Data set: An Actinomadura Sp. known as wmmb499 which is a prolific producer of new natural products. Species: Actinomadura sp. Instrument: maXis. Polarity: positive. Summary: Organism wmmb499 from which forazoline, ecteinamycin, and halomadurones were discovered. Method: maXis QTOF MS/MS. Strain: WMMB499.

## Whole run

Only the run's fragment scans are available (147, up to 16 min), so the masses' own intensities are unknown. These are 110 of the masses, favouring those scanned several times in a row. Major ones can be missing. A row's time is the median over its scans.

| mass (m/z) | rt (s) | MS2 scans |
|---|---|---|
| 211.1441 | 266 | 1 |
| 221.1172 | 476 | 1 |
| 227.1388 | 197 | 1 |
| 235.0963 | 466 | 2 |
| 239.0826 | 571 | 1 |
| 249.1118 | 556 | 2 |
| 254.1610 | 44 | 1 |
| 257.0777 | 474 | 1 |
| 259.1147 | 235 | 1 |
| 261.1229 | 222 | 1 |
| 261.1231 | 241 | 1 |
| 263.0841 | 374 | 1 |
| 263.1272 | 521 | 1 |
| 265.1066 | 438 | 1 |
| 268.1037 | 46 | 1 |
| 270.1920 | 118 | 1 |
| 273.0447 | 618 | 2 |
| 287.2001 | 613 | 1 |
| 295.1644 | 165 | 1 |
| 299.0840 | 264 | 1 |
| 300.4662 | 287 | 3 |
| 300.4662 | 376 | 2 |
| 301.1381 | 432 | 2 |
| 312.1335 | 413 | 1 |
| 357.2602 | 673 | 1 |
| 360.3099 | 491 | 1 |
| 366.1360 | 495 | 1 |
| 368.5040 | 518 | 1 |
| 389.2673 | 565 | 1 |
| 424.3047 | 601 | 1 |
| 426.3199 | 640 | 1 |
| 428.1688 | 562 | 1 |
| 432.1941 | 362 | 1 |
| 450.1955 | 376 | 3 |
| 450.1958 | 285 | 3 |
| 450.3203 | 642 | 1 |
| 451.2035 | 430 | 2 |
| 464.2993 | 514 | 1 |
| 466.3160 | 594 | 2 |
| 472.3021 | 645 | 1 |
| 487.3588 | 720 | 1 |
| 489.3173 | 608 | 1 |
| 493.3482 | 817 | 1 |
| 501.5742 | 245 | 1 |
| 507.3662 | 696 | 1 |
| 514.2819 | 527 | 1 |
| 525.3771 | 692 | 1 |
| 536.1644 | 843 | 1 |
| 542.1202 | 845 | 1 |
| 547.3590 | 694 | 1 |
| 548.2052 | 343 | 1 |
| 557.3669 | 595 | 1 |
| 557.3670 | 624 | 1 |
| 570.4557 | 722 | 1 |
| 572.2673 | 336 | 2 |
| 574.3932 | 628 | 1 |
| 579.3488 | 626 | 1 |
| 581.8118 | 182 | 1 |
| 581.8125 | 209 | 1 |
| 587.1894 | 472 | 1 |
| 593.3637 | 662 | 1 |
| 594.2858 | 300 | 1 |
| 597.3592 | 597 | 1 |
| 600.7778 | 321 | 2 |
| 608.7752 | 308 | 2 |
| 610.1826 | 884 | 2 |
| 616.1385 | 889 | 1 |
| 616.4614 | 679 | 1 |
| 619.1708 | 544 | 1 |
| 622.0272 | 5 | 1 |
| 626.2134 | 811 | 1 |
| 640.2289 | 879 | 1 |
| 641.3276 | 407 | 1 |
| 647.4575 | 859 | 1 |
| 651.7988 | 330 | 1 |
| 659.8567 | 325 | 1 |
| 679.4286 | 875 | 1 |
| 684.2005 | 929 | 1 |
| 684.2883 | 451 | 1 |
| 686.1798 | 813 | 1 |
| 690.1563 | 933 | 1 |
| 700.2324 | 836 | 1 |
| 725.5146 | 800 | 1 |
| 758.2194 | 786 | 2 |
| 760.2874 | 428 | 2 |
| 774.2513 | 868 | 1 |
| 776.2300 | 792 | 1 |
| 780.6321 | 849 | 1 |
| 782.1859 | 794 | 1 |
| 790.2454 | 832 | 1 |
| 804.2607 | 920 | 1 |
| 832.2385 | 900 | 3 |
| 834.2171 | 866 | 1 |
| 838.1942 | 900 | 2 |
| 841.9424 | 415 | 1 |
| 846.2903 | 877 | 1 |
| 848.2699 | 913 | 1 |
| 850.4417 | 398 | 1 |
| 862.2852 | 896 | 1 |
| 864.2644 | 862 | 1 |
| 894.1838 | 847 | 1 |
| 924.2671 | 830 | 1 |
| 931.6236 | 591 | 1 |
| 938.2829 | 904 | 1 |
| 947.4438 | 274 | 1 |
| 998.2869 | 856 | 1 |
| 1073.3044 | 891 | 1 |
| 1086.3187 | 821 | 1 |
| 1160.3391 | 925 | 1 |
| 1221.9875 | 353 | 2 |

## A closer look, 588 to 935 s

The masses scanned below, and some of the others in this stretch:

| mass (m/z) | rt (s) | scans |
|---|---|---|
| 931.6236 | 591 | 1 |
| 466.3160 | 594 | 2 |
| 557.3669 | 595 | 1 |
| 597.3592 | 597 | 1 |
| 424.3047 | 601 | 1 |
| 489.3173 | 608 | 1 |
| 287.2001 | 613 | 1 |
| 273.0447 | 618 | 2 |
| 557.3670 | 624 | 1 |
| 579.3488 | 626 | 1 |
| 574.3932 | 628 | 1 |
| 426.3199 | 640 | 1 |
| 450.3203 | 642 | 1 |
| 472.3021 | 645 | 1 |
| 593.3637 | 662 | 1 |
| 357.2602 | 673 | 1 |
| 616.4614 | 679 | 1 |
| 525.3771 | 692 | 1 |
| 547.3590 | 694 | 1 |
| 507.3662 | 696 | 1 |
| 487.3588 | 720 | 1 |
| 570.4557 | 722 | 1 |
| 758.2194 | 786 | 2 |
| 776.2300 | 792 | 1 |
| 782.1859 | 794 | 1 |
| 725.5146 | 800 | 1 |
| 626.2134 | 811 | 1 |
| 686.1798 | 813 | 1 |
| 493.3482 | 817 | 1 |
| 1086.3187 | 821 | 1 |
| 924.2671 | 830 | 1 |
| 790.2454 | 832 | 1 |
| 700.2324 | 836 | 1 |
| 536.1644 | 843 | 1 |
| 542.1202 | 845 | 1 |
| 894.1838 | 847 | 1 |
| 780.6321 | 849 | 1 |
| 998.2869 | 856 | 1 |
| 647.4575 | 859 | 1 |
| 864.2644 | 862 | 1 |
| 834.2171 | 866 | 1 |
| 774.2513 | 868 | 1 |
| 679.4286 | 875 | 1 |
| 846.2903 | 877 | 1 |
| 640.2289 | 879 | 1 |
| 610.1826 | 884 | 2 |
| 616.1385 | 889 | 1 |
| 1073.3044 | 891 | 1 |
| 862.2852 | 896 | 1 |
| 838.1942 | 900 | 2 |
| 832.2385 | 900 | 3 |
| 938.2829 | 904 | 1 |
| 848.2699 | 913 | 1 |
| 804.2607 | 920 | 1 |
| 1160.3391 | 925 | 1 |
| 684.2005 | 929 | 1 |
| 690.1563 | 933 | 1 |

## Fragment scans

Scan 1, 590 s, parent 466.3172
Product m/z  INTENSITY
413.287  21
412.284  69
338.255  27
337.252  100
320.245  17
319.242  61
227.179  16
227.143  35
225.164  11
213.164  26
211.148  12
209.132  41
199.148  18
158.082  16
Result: No confident match or formula.

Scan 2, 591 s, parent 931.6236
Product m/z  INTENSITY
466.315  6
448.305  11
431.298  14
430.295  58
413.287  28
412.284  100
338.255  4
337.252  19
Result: The ion is C52H87N2O12+.
Peak formulas, by exact mass: 337.252: C24H33O+; 412.284: C26H38NO3+; 430.295: C26H40NO4+; 448.305: C26H42NO5+; 466.315: C26H44NO6+

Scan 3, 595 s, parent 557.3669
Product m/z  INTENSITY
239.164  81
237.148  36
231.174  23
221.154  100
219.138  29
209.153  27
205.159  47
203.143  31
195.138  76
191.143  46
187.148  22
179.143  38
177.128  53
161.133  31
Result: Formula candidates: C30H53O9+ 0.77. Top candidate: [M+H]+ of C30H52O9. If C30H53O9+: fragments: 239.164 C14H23O3+, 237.148 C14H21O3+, 231.174 C16H23O+, 221.154 C14H21O2+, 219.138 C14H19O2+, 209.153 C13H21O2+, 205.159 C14H21O+, 203.143 C14H19O+, 195.138 C12H19O2+, 191.143 C13H19O+, 187.148 C14H19+, 179.143 C12H19O+, 177.128 C12H17O+, 161.133 C12H17+.

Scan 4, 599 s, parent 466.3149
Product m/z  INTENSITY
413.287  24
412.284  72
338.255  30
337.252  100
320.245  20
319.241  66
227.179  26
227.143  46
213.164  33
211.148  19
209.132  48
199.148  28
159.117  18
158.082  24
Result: Level 3: C26H43NO6 | [M+H]+ | glycocholic acid or isomer | CC(CCC(=O)NCC(=O)O)C1CCC2C3C(O)CC4CC(O)CCC4(C)C3CC(O)C12C.
Peak formulas, by exact mass: 158.082: C7H12NO3+; 159.117: C12H15+; 199.148: C15H19+; 209.132: C16H17+; 211.148: C16H19+; 213.164: C16H21+; 227.143: C16H19O+; 227.179: C17H23+; 319.241: C24H31+; 337.252: C24H33O+; 412.284: C26H38NO3+

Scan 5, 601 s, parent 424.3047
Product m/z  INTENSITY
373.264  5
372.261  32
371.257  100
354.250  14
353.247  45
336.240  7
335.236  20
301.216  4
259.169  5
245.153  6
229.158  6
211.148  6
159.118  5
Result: Likely 3-Dehydrocholic acid, CC(CCC(=O)O)C1CCC2C3C(O)CC4CC(=O)CCC4(C)C3CC(O)C12C or a close isomer (C24H38O5, [M+NH4]+). Class: Steroids and steroid derivatives.
Ranked candidates for C24H38O5 [M+NH4]+: 3-Dehydrocholic acid, CC(CCC(=O)O)C1CCC2C3C(O)CC4CC(=O)CCC4(C)C3CC(O)C12C: 0.38; something else: 0.62
Peak formulas, by exact mass: 211.148: C16H19+; 229.158: C16H21O+; 335.236: C24H31O+; 353.247: C24H33O2+; 371.257: C24H35O3+

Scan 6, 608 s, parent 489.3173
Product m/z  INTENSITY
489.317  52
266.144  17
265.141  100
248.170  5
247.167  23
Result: Tentative composition C27H46NaO6+. Class: Prenol lipids.
Peak formulas, by exact mass: 247.167: C14H24NaO2+; 265.141: C13H22NaO4+; 489.317: C27H46NaO6+ (precursor)

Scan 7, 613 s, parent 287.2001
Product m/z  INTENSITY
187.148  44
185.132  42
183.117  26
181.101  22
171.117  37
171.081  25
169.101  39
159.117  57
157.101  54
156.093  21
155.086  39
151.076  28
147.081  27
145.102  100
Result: C19H27O2+; most likely C19H26O2 as [M+H]+. No structure assigned.
Peak formulas, by exact mass: 145.102: C11H13+; 147.081: C10H11O+; 151.076: C9H11O2+; 155.086: C12H11+; 156.093: C12H12+•; 157.101: C12H13+; 159.117: C12H15+; 169.101: C13H13+; 171.081: C12H11O+; 171.117: C13H15+; 183.117: C14H15+; 185.132: C14H17+; 187.148: C14H19+

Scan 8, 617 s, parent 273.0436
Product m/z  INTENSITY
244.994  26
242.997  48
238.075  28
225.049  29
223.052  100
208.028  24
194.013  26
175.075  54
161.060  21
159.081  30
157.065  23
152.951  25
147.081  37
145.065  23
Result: Likely metal adduct ion.

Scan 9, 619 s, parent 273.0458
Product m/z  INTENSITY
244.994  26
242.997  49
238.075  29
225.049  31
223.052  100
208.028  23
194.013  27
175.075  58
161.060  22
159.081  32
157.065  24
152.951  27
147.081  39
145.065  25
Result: Likely metal adduct ion.

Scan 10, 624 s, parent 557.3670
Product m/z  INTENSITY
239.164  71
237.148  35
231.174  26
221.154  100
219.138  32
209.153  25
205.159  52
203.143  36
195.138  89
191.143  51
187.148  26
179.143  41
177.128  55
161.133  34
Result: Formula candidates: C30H53O9+ 0.84. Top candidate: [M+H]+ of C30H52O9. If C30H53O9+: assigned ions: 239.164 C14H23O3+, 237.148 C14H21O3+, 231.174 C16H23O+, 221.154 C14H21O2+, 219.138 C14H19O2+, 209.153 C13H21O2+, 205.159 C14H21O+, 203.143 C14H19O+, 195.138 C12H19O2+, 191.143 C13H19O+, 187.148 C14H19+, 179.143 C12H19O+, 177.128 C12H17O+, 161.133 C12H17+.

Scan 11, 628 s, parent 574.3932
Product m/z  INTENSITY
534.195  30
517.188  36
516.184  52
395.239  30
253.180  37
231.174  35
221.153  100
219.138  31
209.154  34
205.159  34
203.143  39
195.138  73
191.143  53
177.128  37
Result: Formula candidates: C30H56NO9+ 0.44.

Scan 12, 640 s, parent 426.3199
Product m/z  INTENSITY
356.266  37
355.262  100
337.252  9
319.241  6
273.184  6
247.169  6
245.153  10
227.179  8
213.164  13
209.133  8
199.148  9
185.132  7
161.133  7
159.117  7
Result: [M+NH4]+ of C24H40O5: cholic acid, CC(CCC(=O)O)C1CCC2C3C(O)CC4CC(O)CCC4(C)C3CC(O)C12C, or an isomer much like it.
Ranked candidates for C24H40O5 [M+NH4]+: cholic acid, CC(CCC(=O)O)C1CCC2C3C(O)CC4CC(O)CCC4(C)C3CC(O)C12C: 0.44; Muricholic acid, CC(CCC(=O)O)C1CCC2C3C(O)C(O)C4CC(O)CCC4(C)C3CCC12C: 0.10; CC(CCC(=O)O)C1C(O)CC2C3C(O)CC4CCCCC4(C)C3CC(O)C21C: 0.07; CC(CCC(=O)O)C1CC(O)C2C3CCC4CC(O)CCC4(C)C3C(O)CC12C: 0.05; 1,3,12-Trihydroxycholan-24-oic acid, CC(CCC(=O)O)C1CCC2C3CCC4CC(O)CC(O)C4(C)C3CC(O)C12C: 0.04; something else: 0.30
Peak formulas, by exact mass: 159.117: C12H15+; 161.133: C12H17+; 185.132: C14H17+; 199.148: C15H19+; 209.133: C16H17+; 213.164: C16H21+; 227.179: C17H23+; 337.252: C24H33O+; 355.262: C24H35O2+

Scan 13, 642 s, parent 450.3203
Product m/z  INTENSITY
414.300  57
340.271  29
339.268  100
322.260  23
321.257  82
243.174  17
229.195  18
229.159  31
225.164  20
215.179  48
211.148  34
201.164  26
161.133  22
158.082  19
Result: Likely Glycoursodeoxycholic acid, CC(CCC(=O)NCC(=O)O)C1CCC2C3C(O)CC4CC(O)CCC4(C)C3CCC12C (C26H43NO5, [M+H]+).
Ranked candidates for C26H43NO5 [M+H]+: Glycoursodeoxycholic acid, CC(CCC(=O)NCC(=O)O)C1CCC2C3C(O)CC4CC(O)CCC4(C)C3CCC12C: 0.80; glycodeoxycholic acid, CC(CCC(=O)NCC(=O)O)C1CCC2C3CCC4CC(O)CCC4(C)C3CC(O)C12C: 0.03; something else: 0.17
Peak formulas, by exact mass: 158.082: C7H12NO3+ (piece *C(C)CCC(=O)NCC(=O)O); 161.133: C12H17+; 201.164: C15H21+; 211.148: C16H19+; 215.179: C16H23+; 225.164: C17H21+; 229.159: C16H21O+; 229.195: C17H25+; 243.174: C17H23O+; 321.257: C24H33+; 339.268: C24H35O+; 414.300: C26H40NO3+

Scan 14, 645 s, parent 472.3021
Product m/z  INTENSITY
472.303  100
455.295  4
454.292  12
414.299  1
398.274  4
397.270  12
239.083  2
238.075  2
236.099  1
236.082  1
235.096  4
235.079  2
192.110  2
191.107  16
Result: Elutes with scan 13, and the two masses fit one molecule, C26H43NO5, as [M+H]+ there and [M+Na]+ here. Going by this scan only: [M+Na]+ of C26H43NO5; a weak lead is glycodeoxycholic acid, CC(CCC(=O)NCC(=O)O)C1CCC2C3CCC4CC(O)CCC4(C)C3CC(O)C12C or something close to it.
Ranked candidates for C26H43NO5 [M+Na]+: glycodeoxycholic acid, CC(CCC(=O)NCC(=O)O)C1CCC2C3CCC4CC(O)CCC4(C)C3CC(O)C12C: 0.23; Glycohyodeoxycholic acid, CC(CCC(=O)NCC(=O)O)C1CCC2C3CC(O)C4CC(O)CCC4(C)C3CCC12C: 0.03; something else: 0.74
Peak formulas, by exact mass: 191.107: C12H15O2+; 235.096: C13H15O4+; 397.270: C24H38NaO3+; 414.299: C26H40NO3+; 454.292: C26H41NNaO4+; 472.303: C26H43NNaO5+ (precursor)

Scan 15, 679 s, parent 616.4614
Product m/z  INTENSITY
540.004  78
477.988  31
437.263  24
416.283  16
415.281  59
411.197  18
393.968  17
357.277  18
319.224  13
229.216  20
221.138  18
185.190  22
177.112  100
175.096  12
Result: C30H66NO11+; most likely C30H62O11 as [M+NH4]+. No structure assigned.

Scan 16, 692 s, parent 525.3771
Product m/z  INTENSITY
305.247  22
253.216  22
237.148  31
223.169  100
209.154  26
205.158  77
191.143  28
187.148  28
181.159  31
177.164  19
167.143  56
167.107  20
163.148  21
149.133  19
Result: Formula candidates: C30H53O7+ 0.90. Top candidate: [M+H]+ of C30H52O7. If C30H53O7+: assigned ions: 305.247 C20H33O2+, 253.216 C16H29O2+, 237.148 C14H21O3+, 223.169 C14H23O2+, 209.154 C13H21O2+, 205.158 C14H21O+, 191.143 C13H19O+, 187.148 C14H19+, 181.159 C12H21O+, 177.164 C13H21+, 167.143 C11H19O+, 167.107 C10H15O2+, 163.148 C12H19+, 149.133 C11H17+.

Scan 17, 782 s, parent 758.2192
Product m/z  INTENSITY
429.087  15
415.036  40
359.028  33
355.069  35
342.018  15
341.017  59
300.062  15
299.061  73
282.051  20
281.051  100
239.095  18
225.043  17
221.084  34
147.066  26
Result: Low-mass fragments fit 147.066 C7H7N4+.

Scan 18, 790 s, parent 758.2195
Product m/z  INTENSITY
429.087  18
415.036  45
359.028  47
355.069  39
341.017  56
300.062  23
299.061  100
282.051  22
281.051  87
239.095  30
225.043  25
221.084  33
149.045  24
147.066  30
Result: Low-mass fragments fit 149.045 C6H5N4O+, 147.066 C7H7N4+.

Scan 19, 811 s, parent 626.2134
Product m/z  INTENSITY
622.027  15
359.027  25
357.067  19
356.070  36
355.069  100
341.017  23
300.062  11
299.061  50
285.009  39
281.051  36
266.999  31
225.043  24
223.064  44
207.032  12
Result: Not annotated.

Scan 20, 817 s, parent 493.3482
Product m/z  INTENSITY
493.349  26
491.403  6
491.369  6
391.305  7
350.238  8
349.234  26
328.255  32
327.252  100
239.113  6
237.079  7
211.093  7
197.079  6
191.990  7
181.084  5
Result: Tentative composition C27H50NaO6+.
Peak formulas, by exact mass: 181.084: C8H14NaO3+; 197.079: C8H14NaO4+; 211.093: C9H16NaO4+; 327.252: C19H35O4+; 349.234: C19H34NaO4+; 391.305: C21H43O6+; 493.349: C27H50NaO6+ (precursor)

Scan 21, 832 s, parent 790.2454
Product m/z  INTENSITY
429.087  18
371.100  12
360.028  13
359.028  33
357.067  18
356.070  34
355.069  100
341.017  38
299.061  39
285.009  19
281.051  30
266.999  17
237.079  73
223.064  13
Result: Unassigned.

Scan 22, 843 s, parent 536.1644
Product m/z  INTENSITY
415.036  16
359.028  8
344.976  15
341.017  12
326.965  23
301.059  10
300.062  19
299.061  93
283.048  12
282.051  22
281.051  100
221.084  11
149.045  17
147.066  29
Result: Low-mass fragments fit 149.045 C6H5N4O+, 147.066 C7H7N4+.

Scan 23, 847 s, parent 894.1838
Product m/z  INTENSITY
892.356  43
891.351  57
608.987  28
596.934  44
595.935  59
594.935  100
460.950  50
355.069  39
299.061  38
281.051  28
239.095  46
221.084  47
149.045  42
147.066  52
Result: Low-mass fragments fit 149.045 C6H5N4O+, 147.066 C7H7N4+.

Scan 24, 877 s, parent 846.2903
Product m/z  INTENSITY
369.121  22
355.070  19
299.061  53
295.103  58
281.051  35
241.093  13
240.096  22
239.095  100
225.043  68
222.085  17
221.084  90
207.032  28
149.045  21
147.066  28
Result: Low-mass fragments fit 149.045 C6H5N4O+, 147.066 C7H7N4+.

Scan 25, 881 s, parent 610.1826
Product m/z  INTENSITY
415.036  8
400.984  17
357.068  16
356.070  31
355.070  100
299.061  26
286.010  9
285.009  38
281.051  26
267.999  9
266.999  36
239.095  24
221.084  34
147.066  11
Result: Low-mass fragments fit 147.066 C7H7N4+.

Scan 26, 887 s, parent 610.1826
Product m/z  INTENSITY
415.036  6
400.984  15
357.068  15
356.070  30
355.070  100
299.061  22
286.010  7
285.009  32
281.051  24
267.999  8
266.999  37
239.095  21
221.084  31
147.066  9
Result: Low-mass fragments fit 147.066 C7H7N4+.

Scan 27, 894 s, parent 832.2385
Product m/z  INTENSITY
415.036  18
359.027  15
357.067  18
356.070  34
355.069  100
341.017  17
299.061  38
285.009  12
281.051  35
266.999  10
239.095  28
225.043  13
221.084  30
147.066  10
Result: Low-mass fragments fit 147.066 C7H7N4+.

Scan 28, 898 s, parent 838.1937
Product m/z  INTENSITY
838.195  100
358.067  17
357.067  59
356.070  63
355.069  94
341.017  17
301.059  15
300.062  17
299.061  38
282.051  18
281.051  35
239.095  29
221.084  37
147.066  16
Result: Low-mass fragments fit 147.066 C7H7N4+.

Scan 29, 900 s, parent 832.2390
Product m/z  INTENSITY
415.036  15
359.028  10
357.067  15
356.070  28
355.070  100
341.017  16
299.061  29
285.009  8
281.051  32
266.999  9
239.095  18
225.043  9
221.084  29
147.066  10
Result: Low-mass fragments fit 147.066 C7H7N4+.

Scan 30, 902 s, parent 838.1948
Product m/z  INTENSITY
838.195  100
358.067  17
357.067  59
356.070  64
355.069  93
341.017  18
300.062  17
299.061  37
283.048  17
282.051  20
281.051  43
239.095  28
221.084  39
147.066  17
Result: Low-mass fragments fit 147.066 C7H7N4+.

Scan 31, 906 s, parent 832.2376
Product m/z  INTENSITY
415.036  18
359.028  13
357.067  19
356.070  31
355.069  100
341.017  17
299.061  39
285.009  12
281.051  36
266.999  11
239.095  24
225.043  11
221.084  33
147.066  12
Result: Low-mass fragments fit 147.066 C7H7N4+.

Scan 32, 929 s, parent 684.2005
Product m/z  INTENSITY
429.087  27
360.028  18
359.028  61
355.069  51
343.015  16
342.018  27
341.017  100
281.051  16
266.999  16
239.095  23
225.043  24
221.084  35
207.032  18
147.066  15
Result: Low-mass fragments fit 147.066 C7H7N4+.

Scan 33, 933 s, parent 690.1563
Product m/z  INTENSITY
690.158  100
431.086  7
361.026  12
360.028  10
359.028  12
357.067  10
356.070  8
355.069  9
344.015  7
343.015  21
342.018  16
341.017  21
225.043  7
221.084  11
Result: Unassigned.

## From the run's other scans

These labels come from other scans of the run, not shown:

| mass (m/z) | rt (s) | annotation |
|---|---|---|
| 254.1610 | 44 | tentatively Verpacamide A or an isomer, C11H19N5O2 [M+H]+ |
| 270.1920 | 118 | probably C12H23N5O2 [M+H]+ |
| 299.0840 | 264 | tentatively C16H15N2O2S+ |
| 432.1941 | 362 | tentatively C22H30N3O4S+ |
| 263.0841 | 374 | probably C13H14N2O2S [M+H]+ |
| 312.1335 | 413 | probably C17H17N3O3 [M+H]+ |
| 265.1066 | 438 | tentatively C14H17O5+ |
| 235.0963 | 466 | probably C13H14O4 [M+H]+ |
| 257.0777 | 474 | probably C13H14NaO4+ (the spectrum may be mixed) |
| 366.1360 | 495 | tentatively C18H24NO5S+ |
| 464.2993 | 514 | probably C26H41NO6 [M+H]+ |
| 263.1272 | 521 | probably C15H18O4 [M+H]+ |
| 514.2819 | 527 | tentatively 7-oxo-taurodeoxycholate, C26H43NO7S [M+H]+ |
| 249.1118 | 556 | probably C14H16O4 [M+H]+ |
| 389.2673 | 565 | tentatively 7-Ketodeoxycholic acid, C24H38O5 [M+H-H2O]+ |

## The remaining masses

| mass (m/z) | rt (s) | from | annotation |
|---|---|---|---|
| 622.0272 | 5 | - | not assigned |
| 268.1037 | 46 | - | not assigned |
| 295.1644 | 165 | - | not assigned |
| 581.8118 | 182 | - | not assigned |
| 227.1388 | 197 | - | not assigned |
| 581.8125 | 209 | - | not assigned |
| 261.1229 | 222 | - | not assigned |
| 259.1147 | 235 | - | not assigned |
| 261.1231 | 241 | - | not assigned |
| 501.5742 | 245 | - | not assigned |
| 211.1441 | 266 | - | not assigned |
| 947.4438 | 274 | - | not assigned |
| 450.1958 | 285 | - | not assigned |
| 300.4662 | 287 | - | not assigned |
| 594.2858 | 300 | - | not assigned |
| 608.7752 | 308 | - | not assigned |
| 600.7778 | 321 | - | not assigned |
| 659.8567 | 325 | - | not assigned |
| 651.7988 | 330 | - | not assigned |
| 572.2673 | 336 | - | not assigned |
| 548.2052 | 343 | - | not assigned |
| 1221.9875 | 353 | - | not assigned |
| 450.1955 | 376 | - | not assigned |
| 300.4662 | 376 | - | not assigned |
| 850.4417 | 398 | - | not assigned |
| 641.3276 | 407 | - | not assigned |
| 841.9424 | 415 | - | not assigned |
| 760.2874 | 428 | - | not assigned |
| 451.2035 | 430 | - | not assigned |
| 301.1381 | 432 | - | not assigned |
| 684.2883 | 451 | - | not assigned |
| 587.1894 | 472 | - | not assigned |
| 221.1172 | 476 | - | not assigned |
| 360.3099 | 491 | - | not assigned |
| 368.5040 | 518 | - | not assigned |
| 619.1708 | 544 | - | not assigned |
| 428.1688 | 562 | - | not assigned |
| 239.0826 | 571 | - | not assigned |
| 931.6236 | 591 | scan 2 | C52H87N2O12+ |
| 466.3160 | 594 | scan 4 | tentatively glycocholic acid or an isomer, C26H43NO6 [M+H]+ |
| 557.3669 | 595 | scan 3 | not assigned |
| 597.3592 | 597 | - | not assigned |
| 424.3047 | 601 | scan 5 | likely 3-Dehydrocholic acid or an isomer, C24H38O5 [M+NH4]+ |
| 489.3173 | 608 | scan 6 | tentatively C27H46NaO6+ |
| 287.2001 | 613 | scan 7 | probably C19H26O2 [M+H]+ |
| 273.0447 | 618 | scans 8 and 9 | probably a metal adduct ion |
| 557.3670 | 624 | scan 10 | not assigned |
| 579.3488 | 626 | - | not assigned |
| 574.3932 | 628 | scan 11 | not assigned |
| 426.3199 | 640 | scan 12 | cholic acid or an isomer, C24H40O5 [M+NH4]+ |
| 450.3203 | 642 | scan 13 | likely Glycoursodeoxycholic acid, C26H43NO5 [M+H]+ |
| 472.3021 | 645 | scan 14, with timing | tentatively glycodeoxycholic acid or an isomer, C26H43NO5 [M+Na]+, though it may just be [M+Na]+ of the molecule that gives 450.3203 (likely Glycoursodeoxycholic acid) |
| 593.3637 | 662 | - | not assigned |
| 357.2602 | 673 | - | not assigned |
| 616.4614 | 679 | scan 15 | probably C30H62O11 [M+NH4]+ |
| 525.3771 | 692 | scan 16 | not assigned |
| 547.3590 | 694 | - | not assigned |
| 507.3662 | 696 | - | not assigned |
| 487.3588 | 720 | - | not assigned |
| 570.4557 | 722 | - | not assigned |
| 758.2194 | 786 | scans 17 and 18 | not assigned |
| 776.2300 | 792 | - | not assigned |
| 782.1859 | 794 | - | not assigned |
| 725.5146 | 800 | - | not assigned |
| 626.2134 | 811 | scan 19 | not assigned |
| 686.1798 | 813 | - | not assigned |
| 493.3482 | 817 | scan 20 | tentatively C27H50NaO6+ |
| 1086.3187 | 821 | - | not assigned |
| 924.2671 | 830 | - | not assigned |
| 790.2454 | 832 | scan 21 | not assigned |
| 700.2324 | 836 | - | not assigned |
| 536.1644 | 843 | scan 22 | not assigned |
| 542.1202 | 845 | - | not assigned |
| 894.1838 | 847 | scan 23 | not assigned |
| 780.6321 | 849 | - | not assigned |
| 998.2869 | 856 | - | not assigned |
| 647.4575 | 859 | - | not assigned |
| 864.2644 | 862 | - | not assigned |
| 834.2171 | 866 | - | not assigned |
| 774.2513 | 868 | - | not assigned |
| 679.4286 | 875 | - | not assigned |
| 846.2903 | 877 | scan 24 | not assigned |
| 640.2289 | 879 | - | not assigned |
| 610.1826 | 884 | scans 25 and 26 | not assigned |
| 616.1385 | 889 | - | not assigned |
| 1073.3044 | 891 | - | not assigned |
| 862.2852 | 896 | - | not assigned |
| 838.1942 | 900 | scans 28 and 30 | not assigned |
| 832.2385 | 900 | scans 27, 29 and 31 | not assigned |
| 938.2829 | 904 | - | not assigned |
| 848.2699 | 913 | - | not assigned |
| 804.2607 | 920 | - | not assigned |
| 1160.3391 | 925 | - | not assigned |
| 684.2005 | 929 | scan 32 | not assigned |
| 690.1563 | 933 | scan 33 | not assigned |